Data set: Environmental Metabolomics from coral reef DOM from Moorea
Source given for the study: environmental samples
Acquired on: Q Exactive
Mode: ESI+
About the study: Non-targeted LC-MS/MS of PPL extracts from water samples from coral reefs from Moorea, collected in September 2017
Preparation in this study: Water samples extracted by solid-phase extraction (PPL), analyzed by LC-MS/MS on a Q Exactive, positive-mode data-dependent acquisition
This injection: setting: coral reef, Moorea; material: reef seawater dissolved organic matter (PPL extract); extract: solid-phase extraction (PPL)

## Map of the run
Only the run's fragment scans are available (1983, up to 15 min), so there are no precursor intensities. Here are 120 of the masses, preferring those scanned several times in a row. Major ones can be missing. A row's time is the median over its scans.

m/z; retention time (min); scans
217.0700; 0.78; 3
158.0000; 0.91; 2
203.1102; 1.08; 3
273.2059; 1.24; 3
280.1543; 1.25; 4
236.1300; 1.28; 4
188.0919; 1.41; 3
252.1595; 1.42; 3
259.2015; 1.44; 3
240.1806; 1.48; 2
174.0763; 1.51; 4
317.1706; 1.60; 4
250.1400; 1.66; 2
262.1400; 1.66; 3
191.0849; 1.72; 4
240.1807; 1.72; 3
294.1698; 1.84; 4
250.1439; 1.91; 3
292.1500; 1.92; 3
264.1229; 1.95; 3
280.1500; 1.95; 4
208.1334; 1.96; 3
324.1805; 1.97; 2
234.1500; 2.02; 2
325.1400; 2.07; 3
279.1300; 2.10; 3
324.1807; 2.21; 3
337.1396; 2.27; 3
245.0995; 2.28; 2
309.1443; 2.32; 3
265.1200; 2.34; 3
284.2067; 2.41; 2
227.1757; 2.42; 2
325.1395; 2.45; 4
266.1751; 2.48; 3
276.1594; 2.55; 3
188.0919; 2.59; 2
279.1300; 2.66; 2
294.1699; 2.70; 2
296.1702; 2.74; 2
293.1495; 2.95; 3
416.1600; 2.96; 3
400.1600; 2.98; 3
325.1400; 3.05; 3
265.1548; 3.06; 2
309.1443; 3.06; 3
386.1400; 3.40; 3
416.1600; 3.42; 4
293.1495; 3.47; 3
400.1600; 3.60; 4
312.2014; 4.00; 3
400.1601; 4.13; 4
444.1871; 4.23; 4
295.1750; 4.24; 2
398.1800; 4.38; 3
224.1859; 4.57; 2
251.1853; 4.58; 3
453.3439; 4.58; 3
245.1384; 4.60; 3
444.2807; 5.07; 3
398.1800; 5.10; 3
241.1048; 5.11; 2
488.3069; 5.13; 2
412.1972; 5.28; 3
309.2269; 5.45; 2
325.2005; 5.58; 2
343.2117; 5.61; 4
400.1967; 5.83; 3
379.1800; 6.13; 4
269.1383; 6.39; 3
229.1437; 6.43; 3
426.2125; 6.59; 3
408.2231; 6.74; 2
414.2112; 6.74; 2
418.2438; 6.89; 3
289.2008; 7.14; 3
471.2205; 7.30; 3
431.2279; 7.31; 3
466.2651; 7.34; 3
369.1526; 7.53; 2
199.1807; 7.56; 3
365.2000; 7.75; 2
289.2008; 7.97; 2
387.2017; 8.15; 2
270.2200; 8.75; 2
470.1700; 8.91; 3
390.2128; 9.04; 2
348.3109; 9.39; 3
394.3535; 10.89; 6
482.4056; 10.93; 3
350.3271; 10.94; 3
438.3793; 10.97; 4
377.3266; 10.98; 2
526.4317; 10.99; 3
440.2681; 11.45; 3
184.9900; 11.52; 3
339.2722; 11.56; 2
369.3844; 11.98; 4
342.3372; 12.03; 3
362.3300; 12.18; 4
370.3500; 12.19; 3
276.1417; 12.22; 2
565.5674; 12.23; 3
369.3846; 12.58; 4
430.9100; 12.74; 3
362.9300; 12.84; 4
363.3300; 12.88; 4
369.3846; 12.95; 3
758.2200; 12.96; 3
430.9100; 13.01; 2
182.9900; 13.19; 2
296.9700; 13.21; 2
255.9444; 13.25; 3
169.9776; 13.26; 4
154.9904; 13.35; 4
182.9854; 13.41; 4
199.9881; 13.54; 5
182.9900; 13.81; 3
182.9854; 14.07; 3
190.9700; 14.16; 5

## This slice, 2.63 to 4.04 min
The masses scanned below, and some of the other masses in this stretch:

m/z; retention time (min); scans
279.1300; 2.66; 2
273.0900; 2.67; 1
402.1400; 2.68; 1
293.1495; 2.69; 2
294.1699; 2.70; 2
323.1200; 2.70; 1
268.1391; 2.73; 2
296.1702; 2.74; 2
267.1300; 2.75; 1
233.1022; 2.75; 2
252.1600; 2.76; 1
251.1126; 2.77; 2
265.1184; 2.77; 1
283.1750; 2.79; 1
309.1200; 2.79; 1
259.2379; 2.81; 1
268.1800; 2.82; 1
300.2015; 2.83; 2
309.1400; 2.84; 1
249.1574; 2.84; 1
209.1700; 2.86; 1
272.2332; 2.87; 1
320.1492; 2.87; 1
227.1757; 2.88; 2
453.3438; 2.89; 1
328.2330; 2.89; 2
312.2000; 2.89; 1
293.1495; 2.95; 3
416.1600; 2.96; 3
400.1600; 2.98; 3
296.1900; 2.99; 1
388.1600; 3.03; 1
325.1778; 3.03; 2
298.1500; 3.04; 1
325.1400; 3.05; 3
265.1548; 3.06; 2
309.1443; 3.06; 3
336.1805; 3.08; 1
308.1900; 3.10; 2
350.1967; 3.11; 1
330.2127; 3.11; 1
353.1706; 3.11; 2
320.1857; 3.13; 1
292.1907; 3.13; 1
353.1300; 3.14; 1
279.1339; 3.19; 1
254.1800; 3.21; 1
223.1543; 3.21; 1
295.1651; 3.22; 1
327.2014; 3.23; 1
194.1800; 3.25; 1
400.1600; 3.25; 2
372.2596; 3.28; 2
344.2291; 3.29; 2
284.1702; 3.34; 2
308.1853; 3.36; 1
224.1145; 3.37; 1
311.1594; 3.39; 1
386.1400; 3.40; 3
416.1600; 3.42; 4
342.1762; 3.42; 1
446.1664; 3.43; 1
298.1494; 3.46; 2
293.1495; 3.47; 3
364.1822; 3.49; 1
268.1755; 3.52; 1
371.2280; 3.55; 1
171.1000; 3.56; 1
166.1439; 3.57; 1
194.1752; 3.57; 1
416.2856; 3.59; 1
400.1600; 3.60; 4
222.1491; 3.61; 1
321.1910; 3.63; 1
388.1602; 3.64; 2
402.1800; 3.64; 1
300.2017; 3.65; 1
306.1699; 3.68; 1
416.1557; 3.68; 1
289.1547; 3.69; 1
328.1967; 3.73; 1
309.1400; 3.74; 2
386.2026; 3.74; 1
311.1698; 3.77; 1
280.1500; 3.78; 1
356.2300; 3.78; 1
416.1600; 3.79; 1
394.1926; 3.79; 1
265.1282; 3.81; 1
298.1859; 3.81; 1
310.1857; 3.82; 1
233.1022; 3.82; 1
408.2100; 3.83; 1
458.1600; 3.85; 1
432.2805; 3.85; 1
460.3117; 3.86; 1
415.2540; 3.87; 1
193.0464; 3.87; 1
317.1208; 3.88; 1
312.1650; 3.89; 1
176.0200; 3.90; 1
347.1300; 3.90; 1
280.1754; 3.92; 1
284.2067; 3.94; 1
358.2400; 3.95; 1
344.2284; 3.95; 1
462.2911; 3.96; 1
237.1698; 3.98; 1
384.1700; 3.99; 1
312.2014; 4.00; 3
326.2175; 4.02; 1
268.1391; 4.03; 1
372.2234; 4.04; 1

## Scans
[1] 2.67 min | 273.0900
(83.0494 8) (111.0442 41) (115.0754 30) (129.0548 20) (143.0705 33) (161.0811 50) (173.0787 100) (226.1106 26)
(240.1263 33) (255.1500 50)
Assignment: By mass alone: 161.0811 C7H13O4+, 143.0705 C7H11O3+, 129.0548 C6H9O3+, 115.0754 C6H11O2+, 111.0442 C6H7O2+, 83.0494 C5H7O+.

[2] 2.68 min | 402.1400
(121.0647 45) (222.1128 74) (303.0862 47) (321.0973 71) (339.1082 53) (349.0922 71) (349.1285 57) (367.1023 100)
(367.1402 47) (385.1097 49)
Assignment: The ion is C17H24NO10+. (p = 0.99).
Peak assignments: 121.0647: C8H9O+; 222.1128: C12H16NO3+ loss of C5H8O7; 303.0862: C16H15O6+; 321.0973: C16H17O7+; 339.1082: C16H19O8+ loss of CH5NO2; 349.0922: C17H17O8+ loss of 2 H2O + NH3; 367.1023: C17H19O9+ loss of H2O + NH3

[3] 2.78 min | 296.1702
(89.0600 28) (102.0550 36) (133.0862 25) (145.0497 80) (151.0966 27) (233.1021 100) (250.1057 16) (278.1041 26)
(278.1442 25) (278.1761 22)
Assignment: Best ion formula, uncertain: C12H26NO7+. Another ion of the same compound would help confirm this. (p = 0.72).
Peak assignments: 89.0600: C4H9O2+; 102.0550: C4H8NO2+ loss of C8H18O5; 133.0862: C6H13O3+ loss of C6H13NO4; 145.0497: C6H9O4+; 151.0966: C6H15O4+ loss of C6H11NO3; 233.1021: C10H17O6+

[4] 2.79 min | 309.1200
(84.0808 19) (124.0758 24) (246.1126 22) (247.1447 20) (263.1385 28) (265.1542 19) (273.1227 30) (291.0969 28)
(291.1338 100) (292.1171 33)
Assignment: By mass alone: 124.0758 C7H10NO+, 84.0808 C5H10N+.

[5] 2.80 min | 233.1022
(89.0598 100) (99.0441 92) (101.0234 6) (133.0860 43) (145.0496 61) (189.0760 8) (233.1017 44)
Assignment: The ion is C10H17O6+. (p = 0.95).
Peak assignments: 89.0598: C4H9O2+ loss of C6H8O4; 99.0441: C5H7O2+ loss of C5H10O4; 101.0234: C4H5O3+ loss of C6H12O3; 133.0860: C6H13O3+ loss of C4H4O3; 145.0496: C6H9O4+ loss of C4H8O2; 189.0760: C8H13O5+ loss of C2H4O; 233.1017: precursor

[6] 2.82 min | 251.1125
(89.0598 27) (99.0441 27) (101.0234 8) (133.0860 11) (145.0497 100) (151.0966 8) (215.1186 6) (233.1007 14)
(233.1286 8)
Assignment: Likely formula C10H18O7 ([M+H]+, ion C10H19O7+). (p = 1.00).
Structure candidates for C10H18O7 [M+H]+, most likely first: 4-[2-[2-(2-hydroxyethoxy)ethoxy]ethoxy]-4-oxobutanoic acid, O=C(O)CCC(=O)OCCOCCOCCO (in silico), p=14%; not listed, p=86%
Peak assignments: 89.0598: C4H9O2+ loss of C6H10O5; 99.0441: C5H7O2+ loss of C5H12O5; 101.0234: C4H5O3+ loss of C6H14O4; 133.0860: C6H13O3+ loss of C4H6O4; 145.0497: C6H9O4+ loss of C4H10O3; 151.0966: C6H15O4+ loss of C4H4O3

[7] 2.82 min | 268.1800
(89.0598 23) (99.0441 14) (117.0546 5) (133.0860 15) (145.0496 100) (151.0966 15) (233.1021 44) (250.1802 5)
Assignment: By mass alone: 89.0598 C4H9O2+.

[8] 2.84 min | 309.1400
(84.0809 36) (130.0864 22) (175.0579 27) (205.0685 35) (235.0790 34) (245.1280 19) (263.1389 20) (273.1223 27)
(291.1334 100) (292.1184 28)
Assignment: By mass alone: 130.0864 C6H12NO2+, 84.0809 C5H10N+.

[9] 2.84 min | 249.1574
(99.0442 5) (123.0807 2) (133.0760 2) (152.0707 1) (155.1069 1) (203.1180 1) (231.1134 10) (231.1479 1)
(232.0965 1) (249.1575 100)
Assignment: The ion is C12H22N2NaO2+. Another ion of the same compound would help confirm this.

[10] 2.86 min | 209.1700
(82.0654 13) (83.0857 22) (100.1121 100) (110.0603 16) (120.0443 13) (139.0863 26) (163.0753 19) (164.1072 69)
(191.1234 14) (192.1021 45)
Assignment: Unknown.

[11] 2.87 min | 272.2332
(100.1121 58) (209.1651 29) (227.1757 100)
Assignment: Formula candidates: C14H30N3O2+ 0.85. Top candidate: [M+H]+ of C14H29N3O2. If C14H30N3O2+: fragment formulas: 227.1757 C12H23N2O2+, 209.1651 C12H21N2O+, 100.1121 C6H14N+. Precursor loses C2H7N to 227.1757.

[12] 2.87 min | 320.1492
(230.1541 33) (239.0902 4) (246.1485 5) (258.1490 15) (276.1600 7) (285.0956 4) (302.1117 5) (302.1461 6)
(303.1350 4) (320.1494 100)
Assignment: Likely formula C17H21NO5 ([M+H]+, ion C17H22NO5+). (p = 0.86).
Peak assignments: 230.1541: C15H20NO+ loss of C2H2O4; 246.1485: C15H20NO2+ loss of C2H2O3; 258.1490: C16H20NO2+ loss of CH2O3; 276.1600: C16H22NO3+ loss of CO2; 320.1494: precursor

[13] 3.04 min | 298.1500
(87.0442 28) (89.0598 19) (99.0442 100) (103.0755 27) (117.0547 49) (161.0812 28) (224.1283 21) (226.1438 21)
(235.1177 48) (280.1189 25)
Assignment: Likely formula C11H20O8 ([M+NH4]+, ion C11H24NO8+). (p = 0.96). Likely class: Carboxylic acids and derivatives.
Peak assignments: 87.0442: C4H7O2+; 89.0598: C4H9O2+; 99.0442: C5H7O2+; 103.0755: C5H11O2+ loss of C6H13NO6; 117.0547: C5H9O3+ loss of C6H15NO5; 161.0812: C7H13O4+ loss of C4H11NO4; 235.1177: C10H19O6+ loss of CH5NO2

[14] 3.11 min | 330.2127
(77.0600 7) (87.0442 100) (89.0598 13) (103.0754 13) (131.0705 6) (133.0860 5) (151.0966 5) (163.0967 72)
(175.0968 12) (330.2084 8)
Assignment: Likely formula C13H28O8 ([M+NH4]+, ion C13H32NO8+). (p = 0.91).
Peak assignments: 77.0600: C3H9O2+; 87.0442: C4H7O2+; 89.0598: C4H9O2+; 103.0754: C5H11O2+; 131.0705: C6H11O3+; 133.0860: C6H13O3+; 151.0966: C6H15O4+ loss of C7H17NO4; 163.0967: C7H15O4+; 175.0968: C8H15O4+

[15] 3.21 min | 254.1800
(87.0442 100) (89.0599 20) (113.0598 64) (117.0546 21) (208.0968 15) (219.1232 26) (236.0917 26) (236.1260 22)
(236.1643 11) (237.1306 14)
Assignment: No annotation.

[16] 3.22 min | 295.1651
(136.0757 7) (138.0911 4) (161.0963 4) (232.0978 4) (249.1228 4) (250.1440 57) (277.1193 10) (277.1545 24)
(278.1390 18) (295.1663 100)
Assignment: The ion is C15H23N2O4+. (p = 0.99).
Peak assignments: 136.0757: C8H10NO+ loss of C7H13NO3; 138.0911: C8H12NO+ loss of C7H11NO3; 161.0963: C11H13O+ loss of C4H10N2O3; 232.0978: C13H14NO3+; 249.1228: C13H17N2O3+ loss of C2H6O; 250.1440: C14H20NO3+ loss of CH3NO; 277.1545: C15H21N2O3+ loss of H2O; 278.1390: C15H20NO4+ loss of NH3; 295.1663: precursor

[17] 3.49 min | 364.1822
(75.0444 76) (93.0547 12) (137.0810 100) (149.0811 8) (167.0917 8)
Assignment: By mass alone: 167.0917 C6H15O5+, 149.0811 C6H13O4+, 137.0810 C5H13O4+, 93.0547 C3H9O3+, 75.0444 C3H7O2+.

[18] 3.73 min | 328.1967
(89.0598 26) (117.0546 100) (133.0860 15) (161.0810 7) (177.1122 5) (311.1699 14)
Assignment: Likely COC(=O)COCCOCCOCCOCCOCCO (C13H26O8, [M+NH4]+). (p = 0.73). Likely class: Carboxylic acids and derivatives.
Structure candidates for C13H26O8 [M+NH4]+, most likely first: COC(=O)COCCOCCOCCOCCOCCO, p=73%; not listed, p=27%
Peak assignments: 89.0598: C4H9O2+ from *CCOCCO; 117.0546: C5H9O3+; 133.0860: C6H13O3+ from *CCOCCOCCO; 161.0810: C7H13O4+; 177.1122: C8H17O4+ from *CCOCCOCCOCCO; 311.1699: C13H27O8+ loss of NH3

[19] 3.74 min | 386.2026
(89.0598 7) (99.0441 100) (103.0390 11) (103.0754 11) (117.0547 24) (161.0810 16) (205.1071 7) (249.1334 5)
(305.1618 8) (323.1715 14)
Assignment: Likely formula C15H28O10 ([M+NH4]+, ion C15H32NO10+). (p = 0.95). Likely class: Carboxylic acids and derivatives.
Peak assignments: 89.0598: C4H9O2+; 99.0441: C5H7O2+; 103.0390: C4H7O3+; 103.0754: C5H11O2+; 117.0547: C5H9O3+; 161.0810: C7H13O4+; 205.1071: C9H17O5+ loss of C6H15NO5; 249.1334: C11H21O6+ loss of C4H11NO4

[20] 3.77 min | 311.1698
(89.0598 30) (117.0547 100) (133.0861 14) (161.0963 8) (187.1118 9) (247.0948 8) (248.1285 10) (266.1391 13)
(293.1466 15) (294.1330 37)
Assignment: Appears at about the same time as scan 18, and together they fit one molecule, C13H26O8, as [M+NH4]+ there and [M+H]+ here. [M+H]+ of C13H26O8; a weak lead is COC(=O)COCCOCCOCCOCCOCCO or something close to it. (p = 0.51).
Structure candidates for C13H26O8 [M+H]+, most likely first: COC(=O)COCCOCCOCCOCCOCCO, p=21%; not listed, p=79%
Peak assignments: 89.0598: C4H9O2+; 117.0547: C5H9O3+ loss of C8H18O5; 133.0861: C6H13O3+ loss of C7H14O5; 161.0963: C11H13O+

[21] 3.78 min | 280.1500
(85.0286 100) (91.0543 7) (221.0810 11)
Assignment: Formula candidates: C10H22N3O6+ 0.11. By mass alone: 85.0286 C4H5O2+.

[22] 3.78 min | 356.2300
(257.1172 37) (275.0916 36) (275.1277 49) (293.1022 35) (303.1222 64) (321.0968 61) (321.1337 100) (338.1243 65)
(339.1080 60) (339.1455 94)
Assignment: No annotation.

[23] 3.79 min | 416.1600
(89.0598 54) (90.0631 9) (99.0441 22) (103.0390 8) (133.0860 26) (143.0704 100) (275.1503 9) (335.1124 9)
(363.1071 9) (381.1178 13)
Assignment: By mass alone: 143.0704 C7H11O3+, 133.0860 C6H13O3+, 103.0390 C4H7O3+, 99.0441 C5H7O2+, 89.0598 C4H9O2+.

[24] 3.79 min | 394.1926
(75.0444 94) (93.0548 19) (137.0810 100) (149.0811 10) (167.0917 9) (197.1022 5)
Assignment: By mass alone: 167.0917 C6H15O5+, 149.0811 C6H13O4+, 137.0810 C5H13O4+, 93.0548 C3H9O3+, 75.0444 C3H7O2+.

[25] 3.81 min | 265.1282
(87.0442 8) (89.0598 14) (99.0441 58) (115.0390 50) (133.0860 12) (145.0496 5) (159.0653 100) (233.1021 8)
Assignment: [M+H]+ of C11H20O7; best candidate, uncertain: COC(=O)CCC(=O)OCCOCCOCCO. (p = 0.55). Likely class: Carboxylic acids and derivatives.
Structure candidates for C11H20O7 [M+H]+, most likely first: COC(=O)CCC(=O)OCCOCCOCCO, p=55%; 5-[2-[2-(2-hydroxyethoxy)ethoxy]ethoxy]-5-oxopentanoic acid, O=C(O)CCCC(=O)OCCOCCOCCO, p=6%; not listed, p=39%
Peak assignments: 87.0442: C4H7O2+ loss of C7H14O5; 89.0598: C4H9O2+ loss of C7H12O5; 99.0441: C5H7O2+ loss of C6H14O5; 115.0390: C5H7O3+ loss of C6H14O4; 133.0860: C6H13O3+ loss of C5H8O4; 145.0496: C6H9O4+ loss of C5H12O3; 159.0653: C7H11O4+ loss of C4H10O3; 233.1021: C10H17O6+ loss of CH4O

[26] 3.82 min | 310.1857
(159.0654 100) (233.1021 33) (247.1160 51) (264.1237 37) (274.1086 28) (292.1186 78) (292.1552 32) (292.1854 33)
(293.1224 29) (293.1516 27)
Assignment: No confident match or formula.

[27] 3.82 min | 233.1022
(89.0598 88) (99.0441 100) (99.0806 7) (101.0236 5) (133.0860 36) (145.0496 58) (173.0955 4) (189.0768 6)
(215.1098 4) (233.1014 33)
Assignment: The ion is C10H17O6+. (p = 0.95).
Peak assignments: 89.0598: C4H9O2+ loss of C6H8O4; 99.0441: C5H7O2+ loss of C5H10O4; 99.0806: C6H11O+ loss of C4H6O5; 101.0236: C4H5O3+ loss of C6H12O3; 133.0860: C6H13O3+ loss of C4H4O3; 145.0496: C6H9O4+ loss of C4H8O2; 189.0768: C8H13O5+ loss of C2H4O; 233.1014: precursor

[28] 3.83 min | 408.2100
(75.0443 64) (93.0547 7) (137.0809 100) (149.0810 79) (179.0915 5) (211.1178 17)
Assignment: By mass alone: 149.0810 C6H13O4+, 137.0809 C5H13O4+, 93.0547 C3H9O3+, 75.0443 C3H7O2+.

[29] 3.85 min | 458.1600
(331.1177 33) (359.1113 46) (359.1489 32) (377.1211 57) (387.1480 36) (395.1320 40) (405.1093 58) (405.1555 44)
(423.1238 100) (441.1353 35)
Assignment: Reads as metal adduct ion. (p = 0.59)

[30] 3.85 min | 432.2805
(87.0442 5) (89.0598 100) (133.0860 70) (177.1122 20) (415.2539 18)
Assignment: Likely Nonaethylene glycol, OCCOCCOCCOCCOCCOCCOCCOCCOCCO (C18H38O10, [M+NH4]+). (p = 0.88). Likely class: Organooxygen compounds.
Structure candidates for C18H38O10 [M+NH4]+, most likely first: Nonaethylene glycol, OCCOCCOCCOCCOCCOCCOCCOCCOCCO, p=88%; not listed, p=12%
Peak assignments: 87.0442: C4H7O2+; 89.0598: C4H9O2+ from *CCOCCO; 133.0860: C6H13O3+ from *CCOCCOCCO; 177.1122: C8H17O4+ from *CCOCCOCCOCCO; 415.2539: C18H39O10+ loss of NH3

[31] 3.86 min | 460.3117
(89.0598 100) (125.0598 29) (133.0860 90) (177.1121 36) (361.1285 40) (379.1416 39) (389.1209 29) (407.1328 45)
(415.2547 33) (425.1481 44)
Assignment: Best ion formula, uncertain: C20H46NO10+. This scan alone may not settle the call. Some main peaks are unassigned, so the spectrum may be mixed.

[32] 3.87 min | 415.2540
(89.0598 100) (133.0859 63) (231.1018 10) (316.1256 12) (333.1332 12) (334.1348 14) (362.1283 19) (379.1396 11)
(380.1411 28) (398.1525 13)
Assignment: Comes out with scan 30, and the two masses fit one molecule, C18H38O10, as [M+NH4]+ there and [M+H]+ here. [M+H]+ of C18H38O10; best candidate, uncertain: Nonaethylene glycol, OCCOCCOCCOCCOCCOCCOCCOCCOCCO. (p = 0.54).
Structure candidates for C18H38O10 [M+H]+, most likely first: Nonaethylene glycol, OCCOCCOCCOCCOCCOCCOCCOCCOCCO, p=54%; not listed, p=46%
Peak assignments: 89.0598: C4H9O2+; 133.0859: C6H13O3+

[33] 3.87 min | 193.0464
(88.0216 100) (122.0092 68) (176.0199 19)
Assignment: Likely (3-amino-3-oxopropyl) N,N-dimethylcarbamodithioate, CN(C)C(=S)SCCC(N)=O (C6H12N2OS2, [M+H]+). (p = 0.72). Likely class: Carboxylic acids and derivatives.
Structure candidates for C6H12N2OS2 [M+H]+, most likely first: (3-amino-3-oxopropyl) N,N-dimethylcarbamodithioate, CN(C)C(=S)SCCC(N)=O, p=72%; not listed, p=28%
Peak assignments: 88.0216: C3H6NS+ loss of C3H7NOS; 122.0092: C3H8NS2+ loss of C3H5NO; 176.0199: C6H10NOS2+ loss of NH3

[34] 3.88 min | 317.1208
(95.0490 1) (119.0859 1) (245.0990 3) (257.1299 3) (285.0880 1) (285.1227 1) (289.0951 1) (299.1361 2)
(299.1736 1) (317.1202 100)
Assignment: Best ion formula, uncertain: C12H22NaO8+. Another ion of the same compound would help confirm this.

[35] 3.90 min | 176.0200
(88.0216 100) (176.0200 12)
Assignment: Appears at about the same time as scan 33, and the two masses fit one molecule, C6H12N2OS2, as [M+H]+ there and [M+H-NH3]+ here. That would make the ion C6H10NOS2+.
Peak assignments: 88.0216: C3H6NS+ loss of C3H4OS; 176.0200: precursor

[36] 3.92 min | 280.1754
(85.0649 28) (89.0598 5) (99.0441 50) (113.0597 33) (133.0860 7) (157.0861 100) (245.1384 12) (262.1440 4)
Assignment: Likely formula C12H22O6 ([M+NH4]+, ion C12H26NO6+). (p = 0.95).
Structure candidates for C12H22O6 [M+NH4]+, most likely first: CC(=O)CCCC(=O)OCCOCCOCCO (in silico), p=19%; not listed, p=81%
Peak assignments: 85.0649: C5H9O+ loss of C7H17NO5; 89.0598: C4H9O2+ loss of C8H17NO4; 99.0441: C5H7O2+; 113.0597: C6H9O2+; 133.0860: C6H13O3+ loss of C6H13NO3; 245.1384: C12H21O5+ loss of H2O + NH3

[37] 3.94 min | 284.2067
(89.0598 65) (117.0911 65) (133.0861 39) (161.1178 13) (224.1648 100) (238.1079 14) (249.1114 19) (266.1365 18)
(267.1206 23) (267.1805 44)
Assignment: Likely formula C12H26O6 ([M+NH4]+, ion C12H30NO6+). (p = 0.95).
Structure candidates for C12H26O6 [M+NH4]+, most likely first: 3,6,9,12,15-Pentaoxaheptadecan-1-ol, CCOCCOCCOCCOCCOCCO, p=34%; not listed, p=66%
Peak assignments: 89.0598: C4H9O2+; 117.0911: C6H13O2+; 133.0861: C6H13O3+; 267.1805: C12H27O6+ loss of NH3

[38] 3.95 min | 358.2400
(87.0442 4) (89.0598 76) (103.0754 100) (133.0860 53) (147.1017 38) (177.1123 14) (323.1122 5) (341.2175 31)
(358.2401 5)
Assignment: By mass alone: 147.1017 C7H15O3+, 133.0860 C6H13O3+, 103.0754 C5H11O2+, 89.0598 C4H9O2+.

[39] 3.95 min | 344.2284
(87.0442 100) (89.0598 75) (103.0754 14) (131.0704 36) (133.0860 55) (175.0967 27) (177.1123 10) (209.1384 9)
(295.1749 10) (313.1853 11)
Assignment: Likely formula C14H30O8 ([M+NH4]+, ion C14H34NO8+). (p = 0.95). Likely class: Organooxygen compounds.
Structure candidates for C14H30O8 [M+NH4]+, most likely first: heptaethylene glycol, OCCOCCOCCOCCOCCOCCOCCO, p=18%; COC(COCCOCCOCCOCCOCCO)OC (in silico), p=10%; not listed, p=72%
Peak assignments: 87.0442: C4H7O2+; 89.0598: C4H9O2+; 103.0754: C5H11O2+; 131.0704: C6H11O3+; 133.0860: C6H13O3+; 175.0967: C8H15O4+; 177.1123: C8H17O4+; 209.1384: C9H21O5+ loss of C5H13NO3; 295.1749: C13H27O7+; 313.1853: C13H29O8+ loss of CH5N

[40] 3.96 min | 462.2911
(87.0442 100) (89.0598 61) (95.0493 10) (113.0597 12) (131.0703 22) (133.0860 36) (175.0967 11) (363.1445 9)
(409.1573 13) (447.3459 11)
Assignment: Best ion formula, uncertain: C19H44NO11+. (p = 0.75).
Structure candidates for C19H40O11 [M+NH4]+, most likely first: COC(O)COCCOCCOCCOCCOCCOCCOCCOCCO, p=18%; OCCOCCOCCOCCOCCOCCOCCOCCOCCOCO, p=5%; not listed, p=77%
Peak assignments: 87.0442: C4H7O2+; 89.0598: C4H9O2+; 95.0493: C6H7O+; 113.0597: C6H9O2+; 131.0703: C6H11O3+; 133.0860: C6H13O3+; 175.0967: C8H15O4+

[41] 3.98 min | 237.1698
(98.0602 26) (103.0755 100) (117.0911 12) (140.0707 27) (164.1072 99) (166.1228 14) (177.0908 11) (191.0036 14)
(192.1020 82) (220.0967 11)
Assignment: The ion is C11H25O5+. This scan alone may not settle the call.

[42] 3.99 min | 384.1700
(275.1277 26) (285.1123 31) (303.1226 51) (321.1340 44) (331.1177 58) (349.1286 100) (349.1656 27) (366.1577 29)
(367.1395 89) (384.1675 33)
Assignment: Reads as metal adduct ion. This scan alone may not settle the call. (p = 0.68)

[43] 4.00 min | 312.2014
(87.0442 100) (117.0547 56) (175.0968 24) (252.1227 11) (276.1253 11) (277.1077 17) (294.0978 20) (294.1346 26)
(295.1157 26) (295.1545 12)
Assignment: Likely formula C13H26O7 ([M+NH4]+, ion C13H30NO7+).

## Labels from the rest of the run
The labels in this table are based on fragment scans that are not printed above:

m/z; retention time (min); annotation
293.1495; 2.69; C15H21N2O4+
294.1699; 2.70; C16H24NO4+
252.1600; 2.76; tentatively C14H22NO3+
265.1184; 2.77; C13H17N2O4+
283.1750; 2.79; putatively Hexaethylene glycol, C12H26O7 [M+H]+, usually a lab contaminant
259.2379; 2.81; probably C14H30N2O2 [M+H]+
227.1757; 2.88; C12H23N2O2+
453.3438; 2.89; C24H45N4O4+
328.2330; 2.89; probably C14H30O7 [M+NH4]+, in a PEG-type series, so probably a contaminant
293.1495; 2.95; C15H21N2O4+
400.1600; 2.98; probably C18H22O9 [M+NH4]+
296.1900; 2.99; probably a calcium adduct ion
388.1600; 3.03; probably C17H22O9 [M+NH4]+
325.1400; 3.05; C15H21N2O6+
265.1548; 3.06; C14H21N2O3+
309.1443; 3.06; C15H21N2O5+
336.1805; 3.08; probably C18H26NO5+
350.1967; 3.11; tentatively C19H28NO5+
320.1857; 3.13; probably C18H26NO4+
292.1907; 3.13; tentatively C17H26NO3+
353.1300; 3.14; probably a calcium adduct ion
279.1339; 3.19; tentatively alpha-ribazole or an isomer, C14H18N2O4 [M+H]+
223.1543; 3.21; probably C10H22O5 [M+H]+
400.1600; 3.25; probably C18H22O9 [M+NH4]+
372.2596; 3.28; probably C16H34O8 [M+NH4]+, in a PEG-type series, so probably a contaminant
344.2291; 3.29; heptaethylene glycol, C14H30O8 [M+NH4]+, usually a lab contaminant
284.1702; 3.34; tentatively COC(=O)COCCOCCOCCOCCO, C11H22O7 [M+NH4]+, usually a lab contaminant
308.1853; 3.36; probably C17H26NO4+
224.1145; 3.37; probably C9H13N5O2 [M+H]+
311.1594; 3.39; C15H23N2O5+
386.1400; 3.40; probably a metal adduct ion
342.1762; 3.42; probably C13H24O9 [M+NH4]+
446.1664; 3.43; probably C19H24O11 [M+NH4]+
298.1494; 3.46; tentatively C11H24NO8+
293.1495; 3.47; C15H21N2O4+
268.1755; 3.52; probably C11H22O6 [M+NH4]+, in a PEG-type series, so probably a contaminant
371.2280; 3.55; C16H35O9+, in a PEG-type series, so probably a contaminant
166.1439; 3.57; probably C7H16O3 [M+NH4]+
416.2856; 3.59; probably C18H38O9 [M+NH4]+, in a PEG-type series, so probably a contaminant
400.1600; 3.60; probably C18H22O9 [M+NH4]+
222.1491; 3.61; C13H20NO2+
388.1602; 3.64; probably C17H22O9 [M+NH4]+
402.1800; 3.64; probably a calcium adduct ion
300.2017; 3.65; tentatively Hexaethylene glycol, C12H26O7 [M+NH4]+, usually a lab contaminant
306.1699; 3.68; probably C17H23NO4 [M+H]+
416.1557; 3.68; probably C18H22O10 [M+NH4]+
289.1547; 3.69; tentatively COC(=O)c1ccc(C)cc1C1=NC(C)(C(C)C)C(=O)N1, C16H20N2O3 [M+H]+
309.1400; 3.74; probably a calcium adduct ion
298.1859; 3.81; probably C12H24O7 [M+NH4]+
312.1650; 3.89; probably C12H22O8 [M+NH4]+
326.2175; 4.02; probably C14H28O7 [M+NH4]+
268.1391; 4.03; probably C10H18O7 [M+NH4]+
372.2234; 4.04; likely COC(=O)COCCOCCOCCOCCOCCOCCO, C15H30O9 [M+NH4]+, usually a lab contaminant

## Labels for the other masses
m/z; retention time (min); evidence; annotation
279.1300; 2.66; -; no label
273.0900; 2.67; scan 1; no label
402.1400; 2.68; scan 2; C17H24NO10+
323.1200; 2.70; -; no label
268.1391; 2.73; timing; probably [M+NH4]+ of the molecule that gives 251.1126 (C10H18O7)
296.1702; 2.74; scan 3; tentatively C12H26NO7+
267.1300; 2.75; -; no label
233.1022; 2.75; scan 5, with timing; probably [M+H-H2O]+ of the molecule that gives 251.1126 (C10H18O7)
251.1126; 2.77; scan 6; probably C10H18O7 [M+H]+
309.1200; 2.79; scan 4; no label
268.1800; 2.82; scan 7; no label
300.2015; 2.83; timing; probably [M+NH4]+ of the molecule that gives 283.1750 (putatively Hexaethylene glycol), usually a lab contaminant
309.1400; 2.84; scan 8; no label
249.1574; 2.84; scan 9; probably C12H22N2NaO2+
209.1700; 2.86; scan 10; no label
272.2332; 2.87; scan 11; no label
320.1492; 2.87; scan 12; probably C17H21NO5 [M+H]+
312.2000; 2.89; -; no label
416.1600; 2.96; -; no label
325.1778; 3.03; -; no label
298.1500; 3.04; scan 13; probably C11H20O8 [M+NH4]+
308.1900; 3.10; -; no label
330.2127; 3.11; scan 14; probably C13H28O8 [M+NH4]+
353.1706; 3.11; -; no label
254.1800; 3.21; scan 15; no label
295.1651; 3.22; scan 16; C15H23N2O4+
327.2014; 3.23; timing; probably [M+H]+ of the molecule that gives 344.2291 (heptaethylene glycol), usually a lab contaminant
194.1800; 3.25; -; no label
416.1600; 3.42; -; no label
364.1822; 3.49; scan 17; no label
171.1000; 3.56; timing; probably [M+Na]+ of the molecule that gives 166.1439 (C7H16O3)
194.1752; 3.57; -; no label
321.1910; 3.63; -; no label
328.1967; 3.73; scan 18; likely COC(=O)COCCOCCOCCOCCOCCO, C13H26O8 [M+NH4]+, usually a lab contaminant
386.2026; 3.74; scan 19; probably C15H28O10 [M+NH4]+
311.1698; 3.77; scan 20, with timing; probably [M+H]+ of the molecule that gives 328.1967 (likely COC(=O)COCCOCCOCCOCCOCCO), usually a lab contaminant
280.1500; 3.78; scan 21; no label
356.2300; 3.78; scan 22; no label
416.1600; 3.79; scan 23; no label
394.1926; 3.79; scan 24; no label
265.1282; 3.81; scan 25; tentatively COC(=O)CCC(=O)OCCOCCOCCO, C11H20O7 [M+H]+, usually a lab contaminant
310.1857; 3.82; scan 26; no label
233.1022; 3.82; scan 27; C10H17O6+
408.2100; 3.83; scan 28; no label
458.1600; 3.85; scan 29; probably a metal adduct ion
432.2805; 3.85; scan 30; likely Nonaethylene glycol, C18H38O10 [M+NH4]+, usually a lab contaminant
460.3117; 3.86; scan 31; tentatively C20H46NO10+ (the spectrum may be mixed), in a PEG-type series, so probably a contaminant
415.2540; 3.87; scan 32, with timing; probably [M+H]+ of the molecule that gives 432.2805 (likely Nonaethylene glycol), usually a lab contaminant
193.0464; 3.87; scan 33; likely (3-amino-3-oxopropyl) N,N-dimethylcarbamodithioate, C6H12N2OS2 [M+H]+, usually a lab contaminant
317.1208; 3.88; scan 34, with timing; probably [M+Na]+ of the molecule that gives 312.1650 (C12H22O8)
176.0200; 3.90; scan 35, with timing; probably [M+H-NH3]+ of the molecule that gives 193.0464 (C6H12N2OS2), usually a lab contaminant
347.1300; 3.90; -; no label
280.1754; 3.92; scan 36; probably C12H22O6 [M+NH4]+
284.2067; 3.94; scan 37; probably C12H26O6 [M+NH4]+
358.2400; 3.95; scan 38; no label
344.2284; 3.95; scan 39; probably C14H30O8 [M+NH4]+, in a PEG-type series, so probably a contaminant
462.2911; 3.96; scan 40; tentatively C19H44NO11+
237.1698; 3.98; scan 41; probably C11H25O5+
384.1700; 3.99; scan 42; probably a metal adduct ion
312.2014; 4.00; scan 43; probably C13H26O7 [M+NH4]+, in a PEG-type series, so probably a contaminant

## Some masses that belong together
- At 2.77 min, 3 masses probably come from one molecule, C10H18O7: 251.1126 [M+H]+, 268.1391 [M+NH4]+ and 233.1022 [M+H-H2O]+.
- At 2.79 min, 2 masses probably come from one molecule, putatively Hexaethylene glycol (C12H26O7), usually a lab contaminant: 283.1750 [M+H]+ and 300.2015 [M+NH4]+.
- At 3.29 min, 2 masses probably come from one molecule, heptaethylene glycol (C14H30O8), usually a lab contaminant: 344.2291 [M+NH4]+ and 327.2014 [M+H]+.
- At 3.57 min, 2 masses probably come from one molecule, C7H16O3: 166.1439 [M+NH4]+ and 171.1000 [M+Na]+.
- At 3.73 min, 2 masses probably come from one molecule, likely COC(=O)COCCOCCOCCOCCOCCO (C13H26O8), usually a lab contaminant: 328.1967 [M+NH4]+ and 311.1698 [M+H]+.
- At 3.85 min, 2 masses probably come from one molecule, likely Nonaethylene glycol (C18H38O10), usually a lab contaminant: 432.2805 [M+NH4]+ and 415.2540 [M+H]+.
- At 3.87 min, 2 masses probably come from one molecule, likely (3-amino-3-oxopropyl) N,N-dimethylcarbamodithioate (C6H12N2OS2), usually a lab contaminant: 193.0464 [M+H]+ and 176.0200 [M+H-NH3]+.
- At 3.89 min, 2 masses probably come from one molecule, C12H22O8: 312.1650 [M+NH4]+ and 317.1208 [M+Na]+.